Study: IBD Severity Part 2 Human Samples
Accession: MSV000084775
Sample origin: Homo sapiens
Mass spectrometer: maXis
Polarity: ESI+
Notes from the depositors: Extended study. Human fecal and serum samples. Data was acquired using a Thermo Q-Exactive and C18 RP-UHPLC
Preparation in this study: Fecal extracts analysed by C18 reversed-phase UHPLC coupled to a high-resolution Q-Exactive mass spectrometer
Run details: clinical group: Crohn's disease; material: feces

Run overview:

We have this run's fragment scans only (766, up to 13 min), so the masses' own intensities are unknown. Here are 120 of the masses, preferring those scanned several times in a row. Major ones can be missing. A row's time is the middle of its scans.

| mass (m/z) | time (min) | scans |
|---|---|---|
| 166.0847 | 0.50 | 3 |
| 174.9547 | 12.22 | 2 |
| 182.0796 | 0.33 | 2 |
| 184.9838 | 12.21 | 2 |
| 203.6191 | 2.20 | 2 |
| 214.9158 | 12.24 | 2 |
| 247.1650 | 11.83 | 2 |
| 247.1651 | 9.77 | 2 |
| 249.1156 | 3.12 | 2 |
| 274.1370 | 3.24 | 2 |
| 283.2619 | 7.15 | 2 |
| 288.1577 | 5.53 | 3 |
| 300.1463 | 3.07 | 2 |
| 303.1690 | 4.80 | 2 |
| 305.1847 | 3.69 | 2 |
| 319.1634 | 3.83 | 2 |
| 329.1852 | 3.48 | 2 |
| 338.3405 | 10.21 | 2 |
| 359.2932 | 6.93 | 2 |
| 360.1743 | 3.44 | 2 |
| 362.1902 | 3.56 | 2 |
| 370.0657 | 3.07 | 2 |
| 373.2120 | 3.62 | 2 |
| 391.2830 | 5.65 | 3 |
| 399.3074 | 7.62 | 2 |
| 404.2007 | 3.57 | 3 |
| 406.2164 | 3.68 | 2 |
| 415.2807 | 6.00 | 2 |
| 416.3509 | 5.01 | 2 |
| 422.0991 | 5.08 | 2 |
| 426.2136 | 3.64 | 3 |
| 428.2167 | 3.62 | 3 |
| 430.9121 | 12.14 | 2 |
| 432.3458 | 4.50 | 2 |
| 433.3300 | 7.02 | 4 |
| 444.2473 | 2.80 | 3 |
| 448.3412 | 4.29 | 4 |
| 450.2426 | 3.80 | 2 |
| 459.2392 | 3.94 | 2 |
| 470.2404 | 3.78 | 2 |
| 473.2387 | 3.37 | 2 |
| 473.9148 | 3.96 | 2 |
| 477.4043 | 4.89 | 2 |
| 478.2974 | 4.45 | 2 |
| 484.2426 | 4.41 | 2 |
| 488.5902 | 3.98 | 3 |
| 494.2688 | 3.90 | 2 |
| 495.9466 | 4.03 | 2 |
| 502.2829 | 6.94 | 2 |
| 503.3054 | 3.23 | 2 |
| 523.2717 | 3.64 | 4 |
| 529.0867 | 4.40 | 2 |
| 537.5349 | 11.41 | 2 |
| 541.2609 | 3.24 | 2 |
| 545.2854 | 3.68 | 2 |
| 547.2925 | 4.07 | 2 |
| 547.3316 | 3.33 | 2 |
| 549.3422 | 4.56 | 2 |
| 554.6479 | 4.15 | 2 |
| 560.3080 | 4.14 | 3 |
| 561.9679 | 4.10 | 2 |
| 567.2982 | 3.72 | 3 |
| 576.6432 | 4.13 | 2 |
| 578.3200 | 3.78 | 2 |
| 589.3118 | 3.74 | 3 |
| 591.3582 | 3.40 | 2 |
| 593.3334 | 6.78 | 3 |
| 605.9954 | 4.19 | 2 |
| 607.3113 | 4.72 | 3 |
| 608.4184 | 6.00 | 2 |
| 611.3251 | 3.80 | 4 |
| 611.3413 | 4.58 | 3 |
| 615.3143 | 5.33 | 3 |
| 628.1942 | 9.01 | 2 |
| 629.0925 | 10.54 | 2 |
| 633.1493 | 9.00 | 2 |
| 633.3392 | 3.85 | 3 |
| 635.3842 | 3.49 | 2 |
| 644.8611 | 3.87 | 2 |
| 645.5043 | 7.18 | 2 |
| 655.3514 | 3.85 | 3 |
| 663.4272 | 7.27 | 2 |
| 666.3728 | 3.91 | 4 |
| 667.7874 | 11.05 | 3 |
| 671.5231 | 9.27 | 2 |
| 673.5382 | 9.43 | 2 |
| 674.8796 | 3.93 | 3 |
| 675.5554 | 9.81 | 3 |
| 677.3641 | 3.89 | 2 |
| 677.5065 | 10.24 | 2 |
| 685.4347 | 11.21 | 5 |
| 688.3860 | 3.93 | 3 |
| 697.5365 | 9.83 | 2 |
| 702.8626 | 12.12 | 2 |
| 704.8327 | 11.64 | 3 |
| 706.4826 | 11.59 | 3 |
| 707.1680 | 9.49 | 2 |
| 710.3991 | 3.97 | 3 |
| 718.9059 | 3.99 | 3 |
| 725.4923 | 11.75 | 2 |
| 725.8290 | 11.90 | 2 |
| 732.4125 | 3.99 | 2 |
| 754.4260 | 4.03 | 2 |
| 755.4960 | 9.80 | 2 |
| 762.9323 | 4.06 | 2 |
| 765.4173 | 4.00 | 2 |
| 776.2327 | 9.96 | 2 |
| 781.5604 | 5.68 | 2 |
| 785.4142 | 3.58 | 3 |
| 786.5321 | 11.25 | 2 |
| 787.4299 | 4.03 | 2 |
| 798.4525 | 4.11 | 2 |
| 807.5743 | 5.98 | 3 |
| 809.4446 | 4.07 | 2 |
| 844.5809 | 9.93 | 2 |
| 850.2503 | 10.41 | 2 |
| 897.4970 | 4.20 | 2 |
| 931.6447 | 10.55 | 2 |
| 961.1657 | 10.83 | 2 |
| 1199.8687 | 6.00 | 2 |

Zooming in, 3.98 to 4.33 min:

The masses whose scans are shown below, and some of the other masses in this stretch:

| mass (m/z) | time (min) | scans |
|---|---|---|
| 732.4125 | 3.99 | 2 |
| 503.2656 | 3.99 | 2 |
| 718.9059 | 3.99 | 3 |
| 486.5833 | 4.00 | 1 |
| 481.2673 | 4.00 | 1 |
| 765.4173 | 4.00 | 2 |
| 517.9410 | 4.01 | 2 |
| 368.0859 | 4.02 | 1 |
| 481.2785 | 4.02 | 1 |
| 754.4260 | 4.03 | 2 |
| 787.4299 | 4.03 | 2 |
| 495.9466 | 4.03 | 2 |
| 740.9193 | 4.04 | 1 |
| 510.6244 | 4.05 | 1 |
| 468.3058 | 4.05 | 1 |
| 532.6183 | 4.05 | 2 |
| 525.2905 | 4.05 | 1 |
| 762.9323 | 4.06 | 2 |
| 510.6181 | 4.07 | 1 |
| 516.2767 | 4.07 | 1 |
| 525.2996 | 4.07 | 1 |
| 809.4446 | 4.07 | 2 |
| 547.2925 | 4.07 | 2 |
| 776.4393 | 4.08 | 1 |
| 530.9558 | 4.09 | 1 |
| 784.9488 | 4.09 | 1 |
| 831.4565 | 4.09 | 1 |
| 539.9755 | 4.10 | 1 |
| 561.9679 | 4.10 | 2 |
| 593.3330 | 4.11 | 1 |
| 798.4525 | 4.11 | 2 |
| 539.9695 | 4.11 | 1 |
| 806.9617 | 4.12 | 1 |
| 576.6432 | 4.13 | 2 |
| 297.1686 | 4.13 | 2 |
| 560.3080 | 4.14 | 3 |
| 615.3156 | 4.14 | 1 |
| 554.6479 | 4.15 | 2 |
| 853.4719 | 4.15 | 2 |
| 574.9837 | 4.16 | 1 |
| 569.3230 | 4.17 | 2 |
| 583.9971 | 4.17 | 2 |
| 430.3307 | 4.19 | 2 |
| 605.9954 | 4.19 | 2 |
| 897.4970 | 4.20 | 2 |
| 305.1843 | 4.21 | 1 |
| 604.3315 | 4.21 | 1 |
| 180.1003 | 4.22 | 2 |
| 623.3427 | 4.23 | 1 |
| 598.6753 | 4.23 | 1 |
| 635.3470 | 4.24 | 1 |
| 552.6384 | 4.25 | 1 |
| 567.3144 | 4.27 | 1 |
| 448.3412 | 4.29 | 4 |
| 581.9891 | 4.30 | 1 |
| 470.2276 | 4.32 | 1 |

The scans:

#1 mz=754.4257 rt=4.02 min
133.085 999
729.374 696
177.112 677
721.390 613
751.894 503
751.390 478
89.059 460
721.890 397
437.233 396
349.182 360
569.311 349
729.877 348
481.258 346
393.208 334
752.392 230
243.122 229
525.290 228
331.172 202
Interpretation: Fragments with one fitting formula: 89.059 C4H9O2+. No formula scored well. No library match.

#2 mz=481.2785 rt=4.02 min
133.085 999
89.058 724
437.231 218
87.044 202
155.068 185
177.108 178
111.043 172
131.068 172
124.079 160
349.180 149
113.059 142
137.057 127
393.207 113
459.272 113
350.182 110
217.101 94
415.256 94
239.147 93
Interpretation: Tentative composition C26H41O8+. This scan alone may not settle the call.
Peak formulas, by exact mass:
  m/z 349.180 C16H29O8+ loss of C10H12
  m/z 239.147 C10H23O6+
  m/z 217.101 C17H13+
  m/z 155.068 C8H11O3+
  m/z 137.057 C8H9O2+
  m/z 133.085 C6H13O3+
  m/z 131.068 C6H11O3+
  m/z 113.059 C6H9O2+
  m/z 111.043 C6H7O2+
  m/z 89.058 C4H9O2+
  m/z 87.044 C4H7O2+

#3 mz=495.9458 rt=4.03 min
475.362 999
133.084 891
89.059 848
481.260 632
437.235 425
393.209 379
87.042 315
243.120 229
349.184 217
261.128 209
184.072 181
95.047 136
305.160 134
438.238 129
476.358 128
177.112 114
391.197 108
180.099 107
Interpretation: Fragments with one fitting formula: 89.059 C4H9O2+, 87.042 C4H7O2+. No formula scored well. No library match.

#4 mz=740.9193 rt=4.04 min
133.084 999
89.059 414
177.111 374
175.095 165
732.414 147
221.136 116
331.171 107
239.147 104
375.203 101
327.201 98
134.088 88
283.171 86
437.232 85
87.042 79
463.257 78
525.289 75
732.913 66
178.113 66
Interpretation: Fragments with one fitting formula: 89.059 C4H9O2+, 87.042 C4H7O2+. No formula scored well. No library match.

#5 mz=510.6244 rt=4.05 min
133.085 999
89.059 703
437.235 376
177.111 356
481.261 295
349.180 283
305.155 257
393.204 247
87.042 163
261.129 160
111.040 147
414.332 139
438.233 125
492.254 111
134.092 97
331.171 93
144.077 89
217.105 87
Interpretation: Fragments with one fitting formula: 89.059 C4H9O2+, 87.042 C4H7O2+. No formula scored well. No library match.

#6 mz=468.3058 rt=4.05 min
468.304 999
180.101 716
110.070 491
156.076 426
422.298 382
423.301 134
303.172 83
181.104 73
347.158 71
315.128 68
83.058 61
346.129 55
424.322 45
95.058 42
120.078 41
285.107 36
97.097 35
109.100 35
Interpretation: Tentative composition C24H42N3O6+.
Peak formulas, by exact mass:
  m/z 468.304 C24H42N3O6+ precursor
  m/z 422.298 C23H40N3O4+ loss of CH2O2
  m/z 285.107 C12H17N2O6+ loss of C12H25N
  m/z 180.101 C10H14NO2+
  m/z 156.076 C6H10N3O2+
  m/z 120.078 C8H10N+
  m/z 110.070 C5H8N3+
  m/z 109.100 C8H13+

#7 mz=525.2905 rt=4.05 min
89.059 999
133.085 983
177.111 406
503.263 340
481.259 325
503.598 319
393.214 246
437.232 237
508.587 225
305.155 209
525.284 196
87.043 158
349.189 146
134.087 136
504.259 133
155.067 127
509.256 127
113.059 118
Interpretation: [M+Na]+ of C22H46O12, probably undecaethylene glycol, OCCOCCOCCOCCOCCOCCOCCOCCOCCOCCOCCO. Class: Organooxygen compounds.
Structure candidates for C22H46O12 [M+Na]+, most likely first:
  undecaethylene glycol, OCCOCCOCCOCCOCCOCCOCCOCCOCCOCCOCCO: 81%
  not listed: 19%
Peak formulas, by exact mass:
  m/z 525.284 C22H46NaO12+ precursor
  m/z 509.256 C21H42NaO12+ loss of CH4
  m/z 305.155 C12H26NaO7+
  m/z 177.111 C8H17O4+ (*CCOCCOCCOCCO)
  m/z 133.085 C6H13O3+ (*CCOCCOCCO)
  m/z 113.059 C6H9O2+
  m/z 89.059 C4H9O2+ (*CCOCCO)
  m/z 87.043 C4H7O2+

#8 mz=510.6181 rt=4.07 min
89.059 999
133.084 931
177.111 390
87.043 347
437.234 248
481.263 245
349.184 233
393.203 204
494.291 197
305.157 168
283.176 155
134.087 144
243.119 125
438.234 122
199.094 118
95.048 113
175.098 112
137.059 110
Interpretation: Fragments with one fitting formula: 89.059 C4H9O2+, 87.043 C4H7O2+. No formula scored well. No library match.

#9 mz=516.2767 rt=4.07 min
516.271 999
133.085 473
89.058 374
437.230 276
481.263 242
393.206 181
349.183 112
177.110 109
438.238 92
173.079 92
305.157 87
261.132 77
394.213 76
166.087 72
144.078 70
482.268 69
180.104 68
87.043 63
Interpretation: Fragments with one fitting formula: 89.058 C4H9O2+, 87.043 C4H7O2+. Tentative formulas, best first: C25H42NO10+, score 0.29. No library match.

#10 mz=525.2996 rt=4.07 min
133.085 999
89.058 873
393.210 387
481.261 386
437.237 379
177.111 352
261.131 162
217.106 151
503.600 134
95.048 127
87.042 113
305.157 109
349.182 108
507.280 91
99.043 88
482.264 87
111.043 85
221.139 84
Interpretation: Fragments with one fitting formula: 89.058 C4H9O2+, 87.042 C4H7O2+. No formula scored well. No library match.

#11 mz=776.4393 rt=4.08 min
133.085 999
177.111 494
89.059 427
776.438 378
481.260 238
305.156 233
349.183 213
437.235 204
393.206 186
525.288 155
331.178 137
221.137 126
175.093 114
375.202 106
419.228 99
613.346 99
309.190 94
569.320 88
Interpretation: Fragments with one fitting formula: 89.059 C4H9O2+. No formula scored well. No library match.

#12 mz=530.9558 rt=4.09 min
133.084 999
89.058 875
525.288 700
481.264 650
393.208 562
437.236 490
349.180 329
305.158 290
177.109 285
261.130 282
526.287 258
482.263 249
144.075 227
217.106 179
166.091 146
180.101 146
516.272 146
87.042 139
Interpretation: Fragments with one fitting formula: 89.058 C4H9O2+, 87.042 C4H7O2+. No formula scored well. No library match.

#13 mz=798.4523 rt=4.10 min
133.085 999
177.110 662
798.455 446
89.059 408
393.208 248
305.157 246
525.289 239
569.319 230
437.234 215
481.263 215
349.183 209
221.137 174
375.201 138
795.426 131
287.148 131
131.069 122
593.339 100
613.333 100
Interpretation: Fragments with one fitting formula: 89.059 C4H9O2+. No formula scored well. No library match.

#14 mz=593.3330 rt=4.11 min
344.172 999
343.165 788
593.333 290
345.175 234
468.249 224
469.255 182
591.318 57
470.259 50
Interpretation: C33H45N4O6+; most likely C33H44N4O6 as [M+H]+. No structure assigned.
Structure candidates for C33H44N4O6 [M+H]+, most likely first:
  CCC1=C(C)C(=O)NC1CC1=NC(=Cc2[nH]c(CC3NC(=O)C(CC)C3C)c(C)c2CCC(=O)O)C(CCC(=O)O)=C1C (in silico): 12%
  CCC=C(C)C(Cc1[nH]c(C=C2N=C(CC3NC(=O)C(C)=C3CC)C(C)=C2CCC(=O)O)c(CCC(=O)O)c1C)NC=O: 4%
  not listed: 84%
Peak formulas, by exact mass:
  m/z 593.333 C33H45N4O6+ precursor
  m/z 469.255 C28H37O6+ loss of C5H8N4
  m/z 344.172 C22H22N3O+

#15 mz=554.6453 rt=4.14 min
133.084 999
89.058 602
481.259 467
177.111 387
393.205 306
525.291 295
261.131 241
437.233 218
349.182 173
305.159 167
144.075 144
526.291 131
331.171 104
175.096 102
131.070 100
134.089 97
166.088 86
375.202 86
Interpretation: Fragments with one fitting formula: 89.058 C4H9O2+. No formula scored well. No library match.

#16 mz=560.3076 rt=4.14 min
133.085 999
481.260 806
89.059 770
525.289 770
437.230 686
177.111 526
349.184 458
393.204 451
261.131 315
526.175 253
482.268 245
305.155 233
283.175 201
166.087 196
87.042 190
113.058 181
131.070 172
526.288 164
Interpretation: Fragments with one fitting formula: 89.059 C4H9O2+, 87.042 C4H7O2+. No formula scored well. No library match.

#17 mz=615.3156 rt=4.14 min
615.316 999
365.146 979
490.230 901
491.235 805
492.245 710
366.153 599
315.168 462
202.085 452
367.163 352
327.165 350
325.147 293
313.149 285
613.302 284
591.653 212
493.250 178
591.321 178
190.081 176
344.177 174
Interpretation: Elutes with scan 14, and together they fit one molecule, C33H44N4O6, as [M+H]+ there and [M+Na]+ here. [M+Na]+ of C33H44N4O6; best candidate, uncertain: Urobilinogen, CCC1=C(C)C(Cc2[nH]c(Cc3[nH]c(CC4NC(=O)C(C)=C4CC)c(C)c3CCC(=O)O)c(CCC(=O)O)c2C)NC1=O. Class: Tetrapyrroles and derivatives.
Structure candidates for C33H44N4O6 [M+Na]+, most likely first:
  Urobilinogen, CCC1=C(C)C(Cc2[nH]c(Cc3[nH]c(CC4NC(=O)C(C)=C4CC)c(C)c3CCC(=O)O)c(CCC(=O)O)c2C)NC1=O: 58%
  CCC1=C(C)C(Cc2[nH]c(Cc3[nH]c(CC4NC(=O)C(CC)=C4C)c(C)c3CCC(=O)O)c(CCC(=O)O)c2C)NC1=O: 5%
  not listed: 37%
Peak formulas, by exact mass:
  m/z 615.316 C33H44N4NaO6+ precursor
  m/z 366.153 C22H21N3NaO+
  m/z 202.085 C12H12NO2+

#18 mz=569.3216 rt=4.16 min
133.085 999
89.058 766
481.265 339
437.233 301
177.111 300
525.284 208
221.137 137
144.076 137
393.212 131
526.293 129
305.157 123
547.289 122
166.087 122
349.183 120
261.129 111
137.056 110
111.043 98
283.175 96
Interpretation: Fragments with one fitting formula: 89.058 C4H9O2+. No formula scored well. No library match.

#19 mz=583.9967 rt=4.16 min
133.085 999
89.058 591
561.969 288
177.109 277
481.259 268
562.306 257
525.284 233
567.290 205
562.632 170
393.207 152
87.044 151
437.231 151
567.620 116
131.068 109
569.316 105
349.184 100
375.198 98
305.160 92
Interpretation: Fragments with one fitting formula: 89.058 C4H9O2+, 87.044 C4H7O2+. No formula scored well. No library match.

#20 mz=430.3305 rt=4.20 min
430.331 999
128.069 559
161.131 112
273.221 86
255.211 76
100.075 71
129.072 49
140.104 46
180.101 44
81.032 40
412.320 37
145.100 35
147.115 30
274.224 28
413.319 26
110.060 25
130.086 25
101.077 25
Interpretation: C27H44NO3+; most likely C27H43NO3 as [M+H]+. No structure assigned.
Peak formulas, by exact mass:
  m/z 430.331 C27H44NO3+ precursor
  m/z 412.320 C27H42NO2+ loss of H2O
  m/z 273.221 C19H29O+ loss of C8H15NO2
  m/z 180.101 C10H14NO2+
  m/z 161.131 C12H17+
  m/z 147.115 C11H15+
  m/z 145.100 C11H13+
  m/z 140.104 C8H14NO+
  m/z 130.086 C6H12NO2+
  m/z 128.069 C6H10NO2+
  m/z 110.060 C6H8NO+
  m/z 100.075 C5H10NO+
  m/z 81.032 C5H5O+

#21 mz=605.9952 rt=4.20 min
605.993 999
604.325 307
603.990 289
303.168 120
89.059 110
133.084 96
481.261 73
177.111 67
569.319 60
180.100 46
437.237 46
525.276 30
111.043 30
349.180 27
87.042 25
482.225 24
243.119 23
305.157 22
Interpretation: Fragments with one fitting formula: 89.059 C4H9O2+, 87.042 C4H7O2+. No formula scored well. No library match.

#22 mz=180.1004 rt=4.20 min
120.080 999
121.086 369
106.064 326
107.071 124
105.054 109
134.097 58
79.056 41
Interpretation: C10H14NO2+; most likely C10H13NO2 as [M+H]+. No structure assigned.
Peak formulas, by exact mass:
  m/z 120.080 C8H10N+ loss of C2H4O2
  m/z 106.064 C7H8N+ loss of C3H6O2

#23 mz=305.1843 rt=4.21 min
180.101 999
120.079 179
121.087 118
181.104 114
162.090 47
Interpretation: Tentative formulas, best first: C17H25N2O3+, score 0.69. If right, neutral C17H24N2O3, [M+H]+. Under C17H25N2O3+: fragments: 180.101 C10H14NO2+, 162.090 C10H12NO+, 120.079 C8H10N+. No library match.

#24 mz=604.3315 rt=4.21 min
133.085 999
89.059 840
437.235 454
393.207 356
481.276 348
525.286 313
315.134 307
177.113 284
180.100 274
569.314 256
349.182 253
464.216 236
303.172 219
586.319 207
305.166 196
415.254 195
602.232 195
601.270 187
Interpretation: Tentative composition C29H50NO12+.
Peak formulas, by exact mass:
  m/z 586.319 C29H48NO11+ loss of H2O
  m/z 525.286 C24H45O12+ loss of C5H5N
  m/z 481.276 C26H41O8+ loss of C3H9NO4
  m/z 437.235 C20H37O10+ loss of C9H13NO2
  m/z 393.207 C18H33O9+
  m/z 349.182 C16H29O8+
  m/z 315.134 C22H19O2+
  m/z 303.172 C22H23O+
  m/z 180.100 C10H14NO2+
  m/z 133.085 C6H13O3+
  m/z 89.059 C4H9O2+

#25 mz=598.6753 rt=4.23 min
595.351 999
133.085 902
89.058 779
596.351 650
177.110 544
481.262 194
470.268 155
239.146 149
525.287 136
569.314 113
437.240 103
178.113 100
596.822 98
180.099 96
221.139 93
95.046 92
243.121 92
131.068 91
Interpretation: Fragments with one fitting formula: 89.058 C4H9O2+. No formula scored well. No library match.

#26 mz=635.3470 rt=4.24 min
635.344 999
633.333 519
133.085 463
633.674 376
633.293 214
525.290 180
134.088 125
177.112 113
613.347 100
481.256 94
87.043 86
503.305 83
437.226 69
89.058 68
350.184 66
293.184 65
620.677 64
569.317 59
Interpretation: Losses from the precursor: C5H8O4 to 503.305. Fragments with one fitting formula: 89.058 C4H9O2+, 87.043 C4H7O2+. No formula scored well. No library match.

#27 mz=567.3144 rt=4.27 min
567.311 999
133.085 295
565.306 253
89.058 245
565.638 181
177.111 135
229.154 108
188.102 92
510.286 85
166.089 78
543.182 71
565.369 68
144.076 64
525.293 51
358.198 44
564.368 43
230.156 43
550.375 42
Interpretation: Tentative composition C25H52NaO10S+. This spectrum alone may not be enough to confirm it.
Structure candidates for C25H52O10S [M+Na]+, most likely first:
  CCCCCCCCCCCCCOCCOCCOCCOCCOCCOCCOS(=O)(=O)O: 28%
  not listed: 72%
Peak formulas, by exact mass:
  m/z 567.311 C25H52NaO10S+ precursor
  m/z 177.111 C8H17O4+
  m/z 133.085 C6H13O3+
  m/z 89.058 C4H9O2+

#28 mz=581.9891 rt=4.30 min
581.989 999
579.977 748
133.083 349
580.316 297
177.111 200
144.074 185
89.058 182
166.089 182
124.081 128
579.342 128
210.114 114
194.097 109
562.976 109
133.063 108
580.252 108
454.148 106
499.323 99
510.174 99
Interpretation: Fragments with one fitting formula: 144.074 C5H10N3O2+, 89.058 C4H9O2+. No formula scored well. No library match.

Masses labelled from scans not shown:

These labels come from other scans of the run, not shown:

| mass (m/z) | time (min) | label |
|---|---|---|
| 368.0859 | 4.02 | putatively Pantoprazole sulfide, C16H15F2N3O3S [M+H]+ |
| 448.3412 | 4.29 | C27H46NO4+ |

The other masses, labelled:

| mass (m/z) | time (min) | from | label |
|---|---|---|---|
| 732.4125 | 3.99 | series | probably a PEG-type polymer or detergent, one of a series 44.026 Da apart in neutral mass |
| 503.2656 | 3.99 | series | probably a PEG-type polymer or detergent, one of a series 44.026 Da apart in neutral mass |
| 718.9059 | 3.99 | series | probably a PEG-type polymer or detergent, one of a series 44.026 Da apart in neutral mass |
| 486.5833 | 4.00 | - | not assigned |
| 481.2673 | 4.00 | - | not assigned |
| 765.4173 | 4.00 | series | probably a PEG-type polymer or detergent, one of a series 44.026 Da apart in neutral mass |
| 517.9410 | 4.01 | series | probably a PEG-type polymer or detergent, one of a series 44.026 Da apart in neutral mass |
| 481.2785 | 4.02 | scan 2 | tentatively C26H41O8+ |
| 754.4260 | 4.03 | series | probably a PEG-type polymer or detergent, one of a series 44.026 Da apart in neutral mass |
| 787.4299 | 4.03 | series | probably a PEG-type polymer or detergent, one of a series 44.026 Da apart in neutral mass |
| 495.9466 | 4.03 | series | probably a PEG-type polymer or detergent, one of a series 44.026 Da apart in neutral mass |
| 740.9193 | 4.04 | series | probably a PEG-type polymer or detergent, one of a series 44.026 Da apart in neutral mass |
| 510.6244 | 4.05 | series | probably a PEG-type polymer or detergent, one of a series 44.026 Da apart in neutral mass |
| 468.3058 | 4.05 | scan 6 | tentatively C24H42N3O6+ |
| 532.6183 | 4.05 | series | probably a PEG-type polymer or detergent, one of a series 44.026 Da apart in neutral mass |
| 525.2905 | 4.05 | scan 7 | likely undecaethylene glycol, C22H46O12 [M+Na]+, usually a lab contaminant |
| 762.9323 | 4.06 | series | probably a PEG-type polymer or detergent, one of a series 44.026 Da apart in neutral mass |
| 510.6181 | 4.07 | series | probably a PEG-type polymer or detergent, one of a series 44.026 Da apart in neutral mass |
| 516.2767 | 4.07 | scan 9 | not assigned |
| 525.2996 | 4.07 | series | probably a PEG-type polymer or detergent, one of a series 44.026 Da apart in neutral mass |
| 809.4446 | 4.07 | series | probably a PEG-type polymer or detergent, one of a series 44.026 Da apart in neutral mass |
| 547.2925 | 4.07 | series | probably a PEG-type polymer or detergent, one of a series 44.026 Da apart in neutral mass |
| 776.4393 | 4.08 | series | probably a PEG-type polymer or detergent, one of a series 44.026 Da apart in neutral mass |
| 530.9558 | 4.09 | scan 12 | not assigned |
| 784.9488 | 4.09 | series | probably a PEG-type polymer or detergent, one of a series 44.026 Da apart in neutral mass |
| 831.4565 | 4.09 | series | probably a PEG-type polymer or detergent, one of a series 44.026 Da apart in neutral mass |
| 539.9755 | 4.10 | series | probably a PEG-type polymer or detergent, one of a series 44.026 Da apart in neutral mass |
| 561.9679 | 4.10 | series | probably a PEG-type polymer or detergent, one of a series 44.026 Da apart in neutral mass |
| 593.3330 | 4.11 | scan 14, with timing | probably [M+H]+ of the molecule that gives 615.3156 (tentatively Urobilinogen) |
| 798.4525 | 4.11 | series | probably a PEG-type polymer or detergent, one of a series 44.026 Da apart in neutral mass |
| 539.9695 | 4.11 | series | probably a PEG-type polymer or detergent, one of a series 44.026 Da apart in neutral mass |
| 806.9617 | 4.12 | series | probably a PEG-type polymer or detergent, one of a series 44.026 Da apart in neutral mass |
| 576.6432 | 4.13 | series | probably a PEG-type polymer or detergent, one of a series 44.026 Da apart in neutral mass |
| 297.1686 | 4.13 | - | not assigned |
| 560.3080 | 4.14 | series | probably a PEG-type polymer or detergent, one of a series 44.026 Da apart in neutral mass |
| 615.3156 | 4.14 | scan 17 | tentatively Urobilinogen, C33H44N4O6 [M+Na]+ |
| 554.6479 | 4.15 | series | probably a PEG-type polymer or detergent, one of a series 44.026 Da apart in neutral mass |
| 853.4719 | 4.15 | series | probably a PEG-type polymer or detergent, one of a series 44.026 Da apart in neutral mass |
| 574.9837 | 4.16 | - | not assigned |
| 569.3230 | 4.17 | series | probably a PEG-type polymer or detergent, one of a series 44.026 Da apart in neutral mass |
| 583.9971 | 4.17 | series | probably a PEG-type polymer or detergent, one of a series 44.026 Da apart in neutral mass |
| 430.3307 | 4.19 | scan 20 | probably C27H43NO3 [M+H]+ |
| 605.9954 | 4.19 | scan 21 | not assigned |
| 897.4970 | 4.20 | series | probably a PEG-type polymer or detergent, one of a series 44.026 Da apart in neutral mass |
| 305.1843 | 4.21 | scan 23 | not assigned |
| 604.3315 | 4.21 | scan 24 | tentatively C29H50NO12+ |
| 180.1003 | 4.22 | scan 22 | probably C10H13NO2 [M+H]+ |
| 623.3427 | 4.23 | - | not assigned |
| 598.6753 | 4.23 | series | probably a PEG-type polymer or detergent, one of a series 44.026 Da apart in neutral mass |
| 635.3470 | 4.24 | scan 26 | not assigned |
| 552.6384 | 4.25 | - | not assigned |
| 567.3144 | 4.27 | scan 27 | tentatively C25H52NaO10S+ |
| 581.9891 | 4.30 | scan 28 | not assigned |
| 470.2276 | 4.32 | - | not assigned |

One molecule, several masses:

- At 4.14 min, 2 masses probably come from one molecule, tentatively Urobilinogen (C33H44N4O6): 615.3156 [M+Na]+ and 593.3330 [M+H]+.